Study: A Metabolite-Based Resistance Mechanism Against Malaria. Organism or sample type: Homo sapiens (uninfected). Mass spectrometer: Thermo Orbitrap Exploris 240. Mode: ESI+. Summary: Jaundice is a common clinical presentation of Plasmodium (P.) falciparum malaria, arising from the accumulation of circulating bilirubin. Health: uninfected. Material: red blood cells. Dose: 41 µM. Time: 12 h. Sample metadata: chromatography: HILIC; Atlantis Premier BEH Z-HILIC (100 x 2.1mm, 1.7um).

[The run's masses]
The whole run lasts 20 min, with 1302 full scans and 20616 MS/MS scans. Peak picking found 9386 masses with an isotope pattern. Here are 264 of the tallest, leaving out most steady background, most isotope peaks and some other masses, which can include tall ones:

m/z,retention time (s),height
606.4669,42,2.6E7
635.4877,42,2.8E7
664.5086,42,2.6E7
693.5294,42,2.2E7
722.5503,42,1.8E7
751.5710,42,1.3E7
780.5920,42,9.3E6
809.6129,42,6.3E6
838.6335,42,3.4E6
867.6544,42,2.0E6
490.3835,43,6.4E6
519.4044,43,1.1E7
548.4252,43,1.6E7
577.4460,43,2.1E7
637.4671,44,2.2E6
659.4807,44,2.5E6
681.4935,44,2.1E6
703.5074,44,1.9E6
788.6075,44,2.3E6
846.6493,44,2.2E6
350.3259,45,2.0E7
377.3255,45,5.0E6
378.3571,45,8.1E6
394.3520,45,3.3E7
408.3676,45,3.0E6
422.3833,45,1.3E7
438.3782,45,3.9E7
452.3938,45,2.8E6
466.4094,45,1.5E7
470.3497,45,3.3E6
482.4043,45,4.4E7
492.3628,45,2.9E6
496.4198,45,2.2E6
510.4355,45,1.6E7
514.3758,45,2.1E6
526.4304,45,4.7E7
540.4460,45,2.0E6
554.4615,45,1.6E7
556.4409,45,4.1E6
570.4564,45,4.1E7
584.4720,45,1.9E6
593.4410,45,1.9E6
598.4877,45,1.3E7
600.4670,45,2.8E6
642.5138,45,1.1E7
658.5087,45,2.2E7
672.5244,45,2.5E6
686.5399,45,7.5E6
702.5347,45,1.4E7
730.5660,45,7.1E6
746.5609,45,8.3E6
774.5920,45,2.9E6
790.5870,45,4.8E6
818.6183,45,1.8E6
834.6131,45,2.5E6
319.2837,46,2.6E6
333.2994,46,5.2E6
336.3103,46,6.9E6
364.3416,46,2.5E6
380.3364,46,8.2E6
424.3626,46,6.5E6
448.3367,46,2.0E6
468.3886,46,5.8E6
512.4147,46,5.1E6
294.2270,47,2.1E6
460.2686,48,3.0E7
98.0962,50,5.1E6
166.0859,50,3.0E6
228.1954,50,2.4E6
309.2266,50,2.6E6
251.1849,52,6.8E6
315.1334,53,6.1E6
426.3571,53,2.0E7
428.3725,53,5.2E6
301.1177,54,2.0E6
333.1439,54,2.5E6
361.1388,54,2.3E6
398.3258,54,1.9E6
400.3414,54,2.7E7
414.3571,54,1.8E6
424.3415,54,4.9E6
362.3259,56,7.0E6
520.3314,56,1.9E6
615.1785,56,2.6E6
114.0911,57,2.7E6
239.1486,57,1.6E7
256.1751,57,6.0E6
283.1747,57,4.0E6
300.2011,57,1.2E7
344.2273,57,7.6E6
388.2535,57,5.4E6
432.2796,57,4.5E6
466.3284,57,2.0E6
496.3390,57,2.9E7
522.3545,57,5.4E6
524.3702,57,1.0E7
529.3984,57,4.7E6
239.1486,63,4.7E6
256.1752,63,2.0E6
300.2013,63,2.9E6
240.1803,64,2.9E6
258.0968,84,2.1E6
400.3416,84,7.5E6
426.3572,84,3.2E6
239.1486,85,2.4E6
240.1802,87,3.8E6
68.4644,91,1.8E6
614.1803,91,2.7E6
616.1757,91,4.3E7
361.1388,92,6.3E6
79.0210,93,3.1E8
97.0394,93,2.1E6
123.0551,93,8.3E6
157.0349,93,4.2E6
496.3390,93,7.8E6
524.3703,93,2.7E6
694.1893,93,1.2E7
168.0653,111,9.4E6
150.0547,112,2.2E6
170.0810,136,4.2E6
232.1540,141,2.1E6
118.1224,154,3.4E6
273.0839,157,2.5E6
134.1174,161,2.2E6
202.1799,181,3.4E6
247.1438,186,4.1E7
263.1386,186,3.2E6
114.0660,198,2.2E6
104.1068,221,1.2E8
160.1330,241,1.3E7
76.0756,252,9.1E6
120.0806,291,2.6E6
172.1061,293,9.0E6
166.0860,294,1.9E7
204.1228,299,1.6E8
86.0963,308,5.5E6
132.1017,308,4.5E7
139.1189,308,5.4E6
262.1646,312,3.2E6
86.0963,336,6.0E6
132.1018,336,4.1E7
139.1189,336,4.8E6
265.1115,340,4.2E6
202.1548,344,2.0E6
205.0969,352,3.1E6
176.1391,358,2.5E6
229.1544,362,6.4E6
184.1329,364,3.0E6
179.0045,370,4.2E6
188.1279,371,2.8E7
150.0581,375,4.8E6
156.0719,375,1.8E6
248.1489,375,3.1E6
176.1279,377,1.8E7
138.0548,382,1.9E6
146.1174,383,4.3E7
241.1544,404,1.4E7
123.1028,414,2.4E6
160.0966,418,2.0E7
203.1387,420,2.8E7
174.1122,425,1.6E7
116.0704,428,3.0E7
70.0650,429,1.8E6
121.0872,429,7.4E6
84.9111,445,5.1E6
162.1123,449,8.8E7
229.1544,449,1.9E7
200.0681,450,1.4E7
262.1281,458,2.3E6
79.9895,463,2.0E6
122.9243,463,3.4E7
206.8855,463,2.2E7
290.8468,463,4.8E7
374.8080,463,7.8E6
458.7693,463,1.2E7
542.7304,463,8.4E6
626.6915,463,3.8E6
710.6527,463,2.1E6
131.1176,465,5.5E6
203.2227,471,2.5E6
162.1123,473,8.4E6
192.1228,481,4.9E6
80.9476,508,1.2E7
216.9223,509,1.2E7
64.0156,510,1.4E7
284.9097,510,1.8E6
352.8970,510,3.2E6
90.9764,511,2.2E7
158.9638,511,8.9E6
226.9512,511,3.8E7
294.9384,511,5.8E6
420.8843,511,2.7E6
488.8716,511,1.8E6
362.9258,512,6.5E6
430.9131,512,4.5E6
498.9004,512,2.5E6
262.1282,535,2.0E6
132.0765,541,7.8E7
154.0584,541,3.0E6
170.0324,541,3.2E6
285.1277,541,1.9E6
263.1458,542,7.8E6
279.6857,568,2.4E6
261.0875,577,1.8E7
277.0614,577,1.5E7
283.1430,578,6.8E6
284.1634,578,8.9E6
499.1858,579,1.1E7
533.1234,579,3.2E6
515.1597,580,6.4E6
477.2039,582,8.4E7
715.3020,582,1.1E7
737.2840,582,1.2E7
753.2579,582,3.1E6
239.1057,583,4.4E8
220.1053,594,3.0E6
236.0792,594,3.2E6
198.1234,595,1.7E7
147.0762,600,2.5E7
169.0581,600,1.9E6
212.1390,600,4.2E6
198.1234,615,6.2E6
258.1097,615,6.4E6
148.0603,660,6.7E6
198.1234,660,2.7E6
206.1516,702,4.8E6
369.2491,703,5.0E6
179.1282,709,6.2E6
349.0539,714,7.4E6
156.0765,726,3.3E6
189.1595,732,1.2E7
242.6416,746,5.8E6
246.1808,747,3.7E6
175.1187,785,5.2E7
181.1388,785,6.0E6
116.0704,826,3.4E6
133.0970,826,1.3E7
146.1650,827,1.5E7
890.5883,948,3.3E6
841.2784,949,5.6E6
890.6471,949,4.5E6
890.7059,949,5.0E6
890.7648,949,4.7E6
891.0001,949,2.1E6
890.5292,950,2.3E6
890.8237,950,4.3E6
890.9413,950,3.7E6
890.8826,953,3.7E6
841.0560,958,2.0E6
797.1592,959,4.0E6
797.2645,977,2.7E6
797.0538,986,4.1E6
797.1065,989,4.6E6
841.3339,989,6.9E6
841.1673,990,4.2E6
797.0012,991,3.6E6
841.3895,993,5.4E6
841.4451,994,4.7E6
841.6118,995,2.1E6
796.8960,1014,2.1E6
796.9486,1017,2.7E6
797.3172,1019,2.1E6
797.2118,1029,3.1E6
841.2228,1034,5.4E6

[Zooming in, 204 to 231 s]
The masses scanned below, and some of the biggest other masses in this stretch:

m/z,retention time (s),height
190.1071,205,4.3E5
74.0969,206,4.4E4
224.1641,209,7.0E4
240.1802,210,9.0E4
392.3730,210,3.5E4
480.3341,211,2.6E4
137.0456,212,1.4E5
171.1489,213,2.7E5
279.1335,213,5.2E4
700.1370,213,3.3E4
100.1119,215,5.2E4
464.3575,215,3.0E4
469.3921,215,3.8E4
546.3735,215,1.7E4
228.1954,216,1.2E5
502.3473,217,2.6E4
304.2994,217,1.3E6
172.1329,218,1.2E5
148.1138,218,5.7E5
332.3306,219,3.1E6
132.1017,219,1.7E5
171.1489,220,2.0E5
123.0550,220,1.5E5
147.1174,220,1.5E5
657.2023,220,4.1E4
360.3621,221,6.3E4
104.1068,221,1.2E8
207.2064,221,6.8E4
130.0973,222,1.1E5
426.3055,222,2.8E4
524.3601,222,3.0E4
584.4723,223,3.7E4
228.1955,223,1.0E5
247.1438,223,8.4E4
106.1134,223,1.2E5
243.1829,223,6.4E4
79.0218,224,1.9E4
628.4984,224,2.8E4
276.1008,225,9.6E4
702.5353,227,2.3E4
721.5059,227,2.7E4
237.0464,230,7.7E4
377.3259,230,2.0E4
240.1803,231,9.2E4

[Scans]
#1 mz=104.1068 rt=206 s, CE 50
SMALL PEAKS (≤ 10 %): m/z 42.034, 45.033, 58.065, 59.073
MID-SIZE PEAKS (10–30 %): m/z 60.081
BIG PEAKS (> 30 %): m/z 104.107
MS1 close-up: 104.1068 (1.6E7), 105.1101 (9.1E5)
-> [M]+, C5H14NO, C[N+](C)(C)CCO, Choline [level 2].
Annotated peaks: m/z 104.107 precursor | m/z 60.081 C3H10N+ protonated trimethylamine | m/z 58.065 C3H8N+ dimethyliminium | m/z 45.033 C2H5O+ (loss of C3H9N)

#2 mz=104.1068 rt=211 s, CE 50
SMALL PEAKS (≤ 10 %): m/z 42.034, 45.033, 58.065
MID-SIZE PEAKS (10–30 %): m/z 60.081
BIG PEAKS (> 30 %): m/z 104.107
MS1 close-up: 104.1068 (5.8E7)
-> Choline, C[N+](C)(C)CCO; C5H14NO, [M]+. No standard was run. (p = 0.94).
Annotated peaks: m/z 104.107 precursor | m/z 60.081 C3H10N+ protonated trimethylamine | m/z 58.065 C3H8N+ dimethyliminium | m/z 45.033 C2H5O+ (loss of C3H9N) | m/z 42.034 C2H4N+
Chance of each structure for C5H14NO [M]+: 94% Choline, C[N+](C)(C)CCO | 6% something else

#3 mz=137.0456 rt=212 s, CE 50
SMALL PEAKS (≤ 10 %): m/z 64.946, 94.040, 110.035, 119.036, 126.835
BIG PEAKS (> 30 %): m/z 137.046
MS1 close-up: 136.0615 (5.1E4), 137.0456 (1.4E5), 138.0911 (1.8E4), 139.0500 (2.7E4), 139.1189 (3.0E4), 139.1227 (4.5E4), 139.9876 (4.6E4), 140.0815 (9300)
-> Ion C5H5N4O+, likely [M+H]+ of C5H4N4O; structure open. (p = 0.93).
Annotated peaks: m/z 137.046 precursor | m/z 119.036 C5H3N4+ (loss of H2O) | m/z 110.035 C4H4N3O+ (loss of HCN) | m/z 94.040 C4H4N3+ (loss of HNCO)
Chance of each structure for C5H4N4O [M+H]+: 43% Hypoxanthine, Oc1ncnc2nc[nH]c12 | 12% Allopurinol, Oc1ncnc2n[nH]cc12 | 4% 2-Hydroxypurine, O=c1ncc2[nH]cnc2[nH]1 | 41% something else

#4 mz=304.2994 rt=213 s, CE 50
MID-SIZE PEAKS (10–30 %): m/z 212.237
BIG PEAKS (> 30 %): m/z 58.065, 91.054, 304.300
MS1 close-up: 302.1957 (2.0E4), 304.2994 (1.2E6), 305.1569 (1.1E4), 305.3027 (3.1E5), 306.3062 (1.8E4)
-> Benzododecinium, CCCCCCCCCCCC[N+](C)(C)Cc1ccccc1 or a close isomer (C21H38N, [M]+). (p = 0.97).
Annotated peaks: m/z 304.300 precursor | m/z 212.237 C14H30N+ (loss of C7H8) | m/z 91.054 C7H7+ | m/z 58.065 C3H8N+

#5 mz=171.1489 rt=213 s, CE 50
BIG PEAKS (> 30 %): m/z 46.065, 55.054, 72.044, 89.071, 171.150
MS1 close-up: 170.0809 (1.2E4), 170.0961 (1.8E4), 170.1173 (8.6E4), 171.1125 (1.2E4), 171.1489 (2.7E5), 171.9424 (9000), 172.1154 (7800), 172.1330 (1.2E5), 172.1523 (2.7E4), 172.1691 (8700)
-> Ion C9H19N2O+, likely [M+H]+ of C9H18N2O; structure open. (p = 0.99).
Annotated peaks: m/z 171.150 precursor | m/z 89.071 C3H9N2O+ (loss of C6H10) | m/z 72.044 C3H6NO+ (loss of C6H13N) | m/z 55.054 C4H7+ (loss of C5H12N2O) | m/z 46.065 C2H8N+ (loss of C7H11NO)
Chance of each structure for C9H18N2O [M+H]+: 19% 3-Cyclohexyl-1,1-dimethylurea, CN(C)C(=O)NC1CCCCC1 | 81% something else

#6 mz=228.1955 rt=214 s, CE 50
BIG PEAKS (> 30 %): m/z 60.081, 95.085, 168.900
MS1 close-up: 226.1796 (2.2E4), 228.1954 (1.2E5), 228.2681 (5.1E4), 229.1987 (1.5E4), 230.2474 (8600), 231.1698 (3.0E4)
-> Ion formula C13H26NO2+; adduct and structure open. (p = 0.98).
Annotated peaks: m/z 95.085 C7H11+ (loss of C6H15NO2) | m/z 60.081 C3H10N+ (loss of C10H16O2)

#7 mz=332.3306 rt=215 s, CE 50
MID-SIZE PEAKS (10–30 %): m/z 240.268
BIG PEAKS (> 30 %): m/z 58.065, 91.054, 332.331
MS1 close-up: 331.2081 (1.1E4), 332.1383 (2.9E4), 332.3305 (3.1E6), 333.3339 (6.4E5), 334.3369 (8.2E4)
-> Benzyl-dimethyl-tetradecylammonium, CCCCCCCCCCCCCC[N+](C)(C)Cc1ccccc1 or a close isomer (C23H42N, [M]+). (p = 0.97). Class: Benzene and substituted derivatives.
Annotated peaks: m/z 332.331 precursor | m/z 240.268 C16H34N+ (loss of C7H8) | m/z 91.054 C7H7+ | m/z 58.065 C3H8N+

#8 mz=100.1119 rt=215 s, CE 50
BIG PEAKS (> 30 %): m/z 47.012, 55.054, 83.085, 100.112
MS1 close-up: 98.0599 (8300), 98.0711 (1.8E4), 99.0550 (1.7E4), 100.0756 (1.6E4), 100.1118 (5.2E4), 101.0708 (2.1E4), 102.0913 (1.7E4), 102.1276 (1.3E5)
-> Ion formula C6H14N+; adduct and structure open. (p = 1.00).
Annotated peaks: m/z 100.112 precursor | m/z 83.085 C6H11+ (loss of NH3) | m/z 55.054 C4H7+ (loss of C2H7N)

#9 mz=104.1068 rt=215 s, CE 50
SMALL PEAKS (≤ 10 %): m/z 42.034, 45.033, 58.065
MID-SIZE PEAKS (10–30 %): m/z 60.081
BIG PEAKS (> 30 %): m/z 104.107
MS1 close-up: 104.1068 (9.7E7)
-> Ion formula C5H14NO+; adduct and structure open. (p = 1.00).
Annotated peaks: m/z 104.107 precursor | m/z 60.081 C3H10N+ (loss of C2H4O) | m/z 58.065 C3H8N+ (loss of C2H6O) | m/z 45.033 C2H5O+ (loss of C3H9N) | m/z 42.034 C2H4N+

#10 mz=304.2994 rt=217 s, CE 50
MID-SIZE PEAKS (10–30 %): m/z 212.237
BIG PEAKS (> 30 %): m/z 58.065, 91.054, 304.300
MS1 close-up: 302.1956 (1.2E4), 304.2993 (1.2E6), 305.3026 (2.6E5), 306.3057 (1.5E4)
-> Benzododecinium, CCCCCCCCCCCC[N+](C)(C)Cc1ccccc1 or a close isomer (C21H38N, [M]+). (p = 0.97).
Annotated peaks: m/z 304.300 precursor | m/z 212.237 C14H30N+ (loss of C7H8) | m/z 91.054 C7H7+ | m/z 58.065 C3H8N+

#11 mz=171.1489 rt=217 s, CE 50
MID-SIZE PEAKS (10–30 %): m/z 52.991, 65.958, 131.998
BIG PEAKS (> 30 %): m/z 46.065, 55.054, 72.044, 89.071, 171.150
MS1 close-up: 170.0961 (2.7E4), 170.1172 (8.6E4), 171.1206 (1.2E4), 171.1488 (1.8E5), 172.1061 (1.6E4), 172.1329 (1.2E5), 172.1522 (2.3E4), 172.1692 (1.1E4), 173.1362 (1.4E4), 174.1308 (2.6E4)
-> Ion C9H19N2O+, likely [M+H]+ of C9H18N2O; structure open. (p = 0.97).
Annotated peaks: m/z 171.150 precursor | m/z 89.071 C3H9N2O+ (loss of C6H10) | m/z 72.044 C3H6NO+ (loss of C6H13N) | m/z 55.054 C4H7+ (loss of C5H12N2O) | m/z 46.065 C2H8N+ (loss of C7H11NO)
Chance of each structure for C9H18N2O [M+H]+: 19% 3-Cyclohexyl-1,1-dimethylurea, CN(C)C(=O)NC1CCCCC1 | 81% something else

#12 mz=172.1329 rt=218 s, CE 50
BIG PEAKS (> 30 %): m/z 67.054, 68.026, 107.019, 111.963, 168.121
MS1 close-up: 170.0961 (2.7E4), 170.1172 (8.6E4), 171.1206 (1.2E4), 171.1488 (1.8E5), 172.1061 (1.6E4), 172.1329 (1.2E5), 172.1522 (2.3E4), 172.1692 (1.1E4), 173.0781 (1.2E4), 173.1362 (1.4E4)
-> Ion formula C9H18NO2+; adduct and structure open. (p = 0.97).
Annotated peaks: m/z 67.054 C5H7+ (loss of C4H11NO2)

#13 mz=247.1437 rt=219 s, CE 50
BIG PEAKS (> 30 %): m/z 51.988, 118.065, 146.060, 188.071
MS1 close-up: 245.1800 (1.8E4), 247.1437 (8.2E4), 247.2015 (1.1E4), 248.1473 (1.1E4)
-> Ion formula C14H19N2O2+; adduct and structure open. (p = 1.00).
Annotated peaks: m/z 188.071 C11H10NO2+ (loss of C3H9N) | m/z 146.060 C9H8NO+ (loss of C5H11NO) | m/z 118.065 C8H8N+ (loss of C6H11NO2)

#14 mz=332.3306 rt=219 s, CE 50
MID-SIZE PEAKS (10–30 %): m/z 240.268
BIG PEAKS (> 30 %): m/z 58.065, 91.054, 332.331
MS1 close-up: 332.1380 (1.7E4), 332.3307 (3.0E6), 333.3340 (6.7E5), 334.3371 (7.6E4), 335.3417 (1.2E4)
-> Benzyl-dimethyl-tetradecylammonium, CCCCCCCCCCCCCC[N+](C)(C)Cc1ccccc1 or a close isomer (C23H42N, [M]+). (p = 0.97).
Annotated peaks: m/z 332.331 precursor | m/z 240.268 C16H34N+ (loss of C7H8) | m/z 91.054 C7H7+ | m/z 58.065 C3H8N+

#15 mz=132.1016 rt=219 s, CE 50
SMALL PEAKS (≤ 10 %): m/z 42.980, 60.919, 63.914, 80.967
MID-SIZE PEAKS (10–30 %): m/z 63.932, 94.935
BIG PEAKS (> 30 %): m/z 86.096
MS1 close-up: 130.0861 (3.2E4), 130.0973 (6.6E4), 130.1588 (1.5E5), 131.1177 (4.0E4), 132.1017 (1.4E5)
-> Ion C6H14NO2+, likely [M+H]+ of C6H13NO2; structure open. (p = 0.96). Class: Carboxylic acids and derivatives.
Annotated peaks: m/z 86.096 C5H12N+ (loss of CH2O2)
Chance of each structure for C6H13NO2 [M+H]+: 26% Isoleucine, CCC(C)C(N)C(=O)O | 4% Leucine, CC(C)CC(N)C(=O)O | 70% something else

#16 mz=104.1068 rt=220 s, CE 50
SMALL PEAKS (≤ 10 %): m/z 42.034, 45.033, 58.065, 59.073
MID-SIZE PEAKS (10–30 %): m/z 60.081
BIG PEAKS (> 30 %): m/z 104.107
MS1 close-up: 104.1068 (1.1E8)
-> Choline, C[N+](C)(C)CCO; C5H14NO, [M]+. No standard was run. (p = 0.94). Class: Organonitrogen compounds.
Annotated peaks: m/z 104.107 precursor | m/z 60.081 C3H10N+ protonated trimethylamine | m/z 58.065 C3H8N+ dimethyliminium | m/z 45.033 C2H5O+ (loss of C3H9N) | m/z 42.034 C2H4N+
Chance of each structure for C5H14NO [M]+: 94% Choline, C[N+](C)(C)CCO | 6% something else

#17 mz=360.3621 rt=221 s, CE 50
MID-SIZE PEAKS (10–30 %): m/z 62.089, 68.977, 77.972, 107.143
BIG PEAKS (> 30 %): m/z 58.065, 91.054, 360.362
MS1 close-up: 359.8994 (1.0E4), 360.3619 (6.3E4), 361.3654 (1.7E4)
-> Ion formula C25H46N+; adduct and structure open. (p = 0.99).
Annotated peaks: m/z 360.362 precursor | m/z 91.054 C7H7+ | m/z 58.065 C3H8N+

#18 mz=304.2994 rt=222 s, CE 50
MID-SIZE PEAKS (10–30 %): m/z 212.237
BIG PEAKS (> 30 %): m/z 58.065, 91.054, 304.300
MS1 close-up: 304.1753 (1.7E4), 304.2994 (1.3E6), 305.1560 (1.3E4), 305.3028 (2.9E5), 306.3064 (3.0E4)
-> Benzododecinium, CCCCCCCCCCCC[N+](C)(C)Cc1ccccc1 or a close isomer (C21H38N, [M]+). (p = 0.97).
Annotated peaks: m/z 304.300 precursor | m/z 212.237 C14H30N+ (loss of C7H8) | m/z 91.054 C7H7+ | m/z 58.065 C3H8N+

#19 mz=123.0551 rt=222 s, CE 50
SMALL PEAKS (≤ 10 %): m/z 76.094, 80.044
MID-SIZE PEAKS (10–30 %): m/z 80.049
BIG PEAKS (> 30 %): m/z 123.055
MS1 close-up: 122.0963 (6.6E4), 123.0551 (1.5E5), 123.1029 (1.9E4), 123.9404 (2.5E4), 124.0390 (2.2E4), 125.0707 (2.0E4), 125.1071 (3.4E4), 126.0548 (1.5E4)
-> Ion C6H7N2O+, likely [M+H]+ of C6H6N2O; structure open. (p = 0.91).
Annotated peaks: m/z 123.055 precursor | m/z 80.049 C5H6N+ (loss of HNCO)
Chance of each structure for C6H6N2O [M+H]+: 43% Nicotinamide, NC(=O)c1cccnc1 | 8% Isonicotinamide, NC(=O)c1ccncc1 | 4% 4H-pyrrolo[1,2-e][1,2,5]oxadiazine, C1=NOc2cccn2C1 | 45% something else

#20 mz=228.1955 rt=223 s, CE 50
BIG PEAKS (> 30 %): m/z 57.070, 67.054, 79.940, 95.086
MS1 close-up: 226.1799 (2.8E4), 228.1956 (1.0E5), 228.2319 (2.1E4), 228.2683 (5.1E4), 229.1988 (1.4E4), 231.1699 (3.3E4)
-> Ion formula C13H26NO2+; adduct and structure open. (p = 1.00).
Annotated peaks: m/z 95.086 C7H11+ (loss of C6H15NO2) | m/z 67.054 C5H7+ (loss of C8H19NO2) | m/z 57.070 C4H9+ (loss of C9H17NO2)

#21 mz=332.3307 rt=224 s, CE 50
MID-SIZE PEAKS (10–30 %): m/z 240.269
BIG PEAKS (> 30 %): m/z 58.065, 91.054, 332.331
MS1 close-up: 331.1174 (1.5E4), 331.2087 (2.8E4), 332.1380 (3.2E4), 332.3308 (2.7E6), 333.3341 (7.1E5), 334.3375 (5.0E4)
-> Benzyl-dimethyl-tetradecylammonium, CCCCCCCCCCCCCC[N+](C)(C)Cc1ccccc1 or a close isomer (C23H42N, [M]+). (p = 0.97). Class: Benzene and substituted derivatives.
Annotated peaks: m/z 332.331 precursor | m/z 240.269 C16H34N+ (loss of C7H8) | m/z 91.054 C7H7+ | m/z 58.065 C3H8N+

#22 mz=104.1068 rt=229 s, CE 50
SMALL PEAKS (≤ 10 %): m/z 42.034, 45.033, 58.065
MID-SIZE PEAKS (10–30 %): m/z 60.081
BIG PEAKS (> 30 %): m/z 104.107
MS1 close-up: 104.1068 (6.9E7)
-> Choline, C[N+](C)(C)CCO; C5H14NO, [M]+. No standard was run. (p = 0.94).
Annotated peaks: m/z 104.107 precursor | m/z 60.081 C3H10N+ protonated trimethylamine | m/z 58.065 C3H8N+ dimethyliminium | m/z 45.033 C2H5O+ (loss of C3H9N) | m/z 42.034 C2H4N+
Chance of each structure for C5H14NO [M]+: 94% Choline, C[N+](C)(C)CCO | 6% something else

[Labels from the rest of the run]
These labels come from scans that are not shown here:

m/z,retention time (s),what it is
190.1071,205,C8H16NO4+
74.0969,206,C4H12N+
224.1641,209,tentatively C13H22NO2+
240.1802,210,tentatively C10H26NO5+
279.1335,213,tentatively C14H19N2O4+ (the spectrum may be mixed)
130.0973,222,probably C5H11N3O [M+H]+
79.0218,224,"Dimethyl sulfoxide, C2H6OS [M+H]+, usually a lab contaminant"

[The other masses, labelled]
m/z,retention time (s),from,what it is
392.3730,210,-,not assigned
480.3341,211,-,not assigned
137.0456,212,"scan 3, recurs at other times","probably C5H4N4O [M+H]+ (perhaps background, or a peak's tail)"
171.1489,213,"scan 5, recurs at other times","probably C9H18N2O [M+H]+ (perhaps background, or a peak's tail)"
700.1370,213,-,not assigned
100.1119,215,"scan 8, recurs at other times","C6H14N+ (perhaps background, or a peak's tail)"
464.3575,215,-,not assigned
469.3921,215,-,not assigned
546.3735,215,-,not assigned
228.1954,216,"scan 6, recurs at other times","C13H26NO2+ (perhaps background, or a peak's tail)"
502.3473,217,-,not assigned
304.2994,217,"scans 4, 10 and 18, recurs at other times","Benzododecinium or an isomer, C21H38N [M]+, usually a lab contaminant (perhaps background, or a peak's tail)"
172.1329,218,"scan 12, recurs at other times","C9H18NO2+ (perhaps background, or a peak's tail)"
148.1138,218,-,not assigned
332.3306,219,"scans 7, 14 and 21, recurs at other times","Benzyl-dimethyl-tetradecylammonium or an isomer, C23H42N [M]+, usually a lab contaminant (perhaps background, or a peak's tail)"
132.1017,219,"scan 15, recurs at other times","probably C6H13NO2 [M+H]+ (perhaps background, or a peak's tail)"
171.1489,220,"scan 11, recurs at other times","probably C9H18N2O [M+H]+ (perhaps background, or a peak's tail)"
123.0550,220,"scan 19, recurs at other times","probably C6H6N2O [M+H]+ (perhaps background, or a peak's tail)"
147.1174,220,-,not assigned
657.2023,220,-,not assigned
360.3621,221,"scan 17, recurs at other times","C25H46N+ (perhaps background, or a peak's tail)"
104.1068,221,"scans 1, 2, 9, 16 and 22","putatively Choline, C5H14NO [M]+"
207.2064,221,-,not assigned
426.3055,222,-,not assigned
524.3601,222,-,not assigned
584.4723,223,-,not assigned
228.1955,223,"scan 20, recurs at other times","C13H26NO2+ (perhaps background, or a peak's tail)"
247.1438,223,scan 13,C14H19N2O2+
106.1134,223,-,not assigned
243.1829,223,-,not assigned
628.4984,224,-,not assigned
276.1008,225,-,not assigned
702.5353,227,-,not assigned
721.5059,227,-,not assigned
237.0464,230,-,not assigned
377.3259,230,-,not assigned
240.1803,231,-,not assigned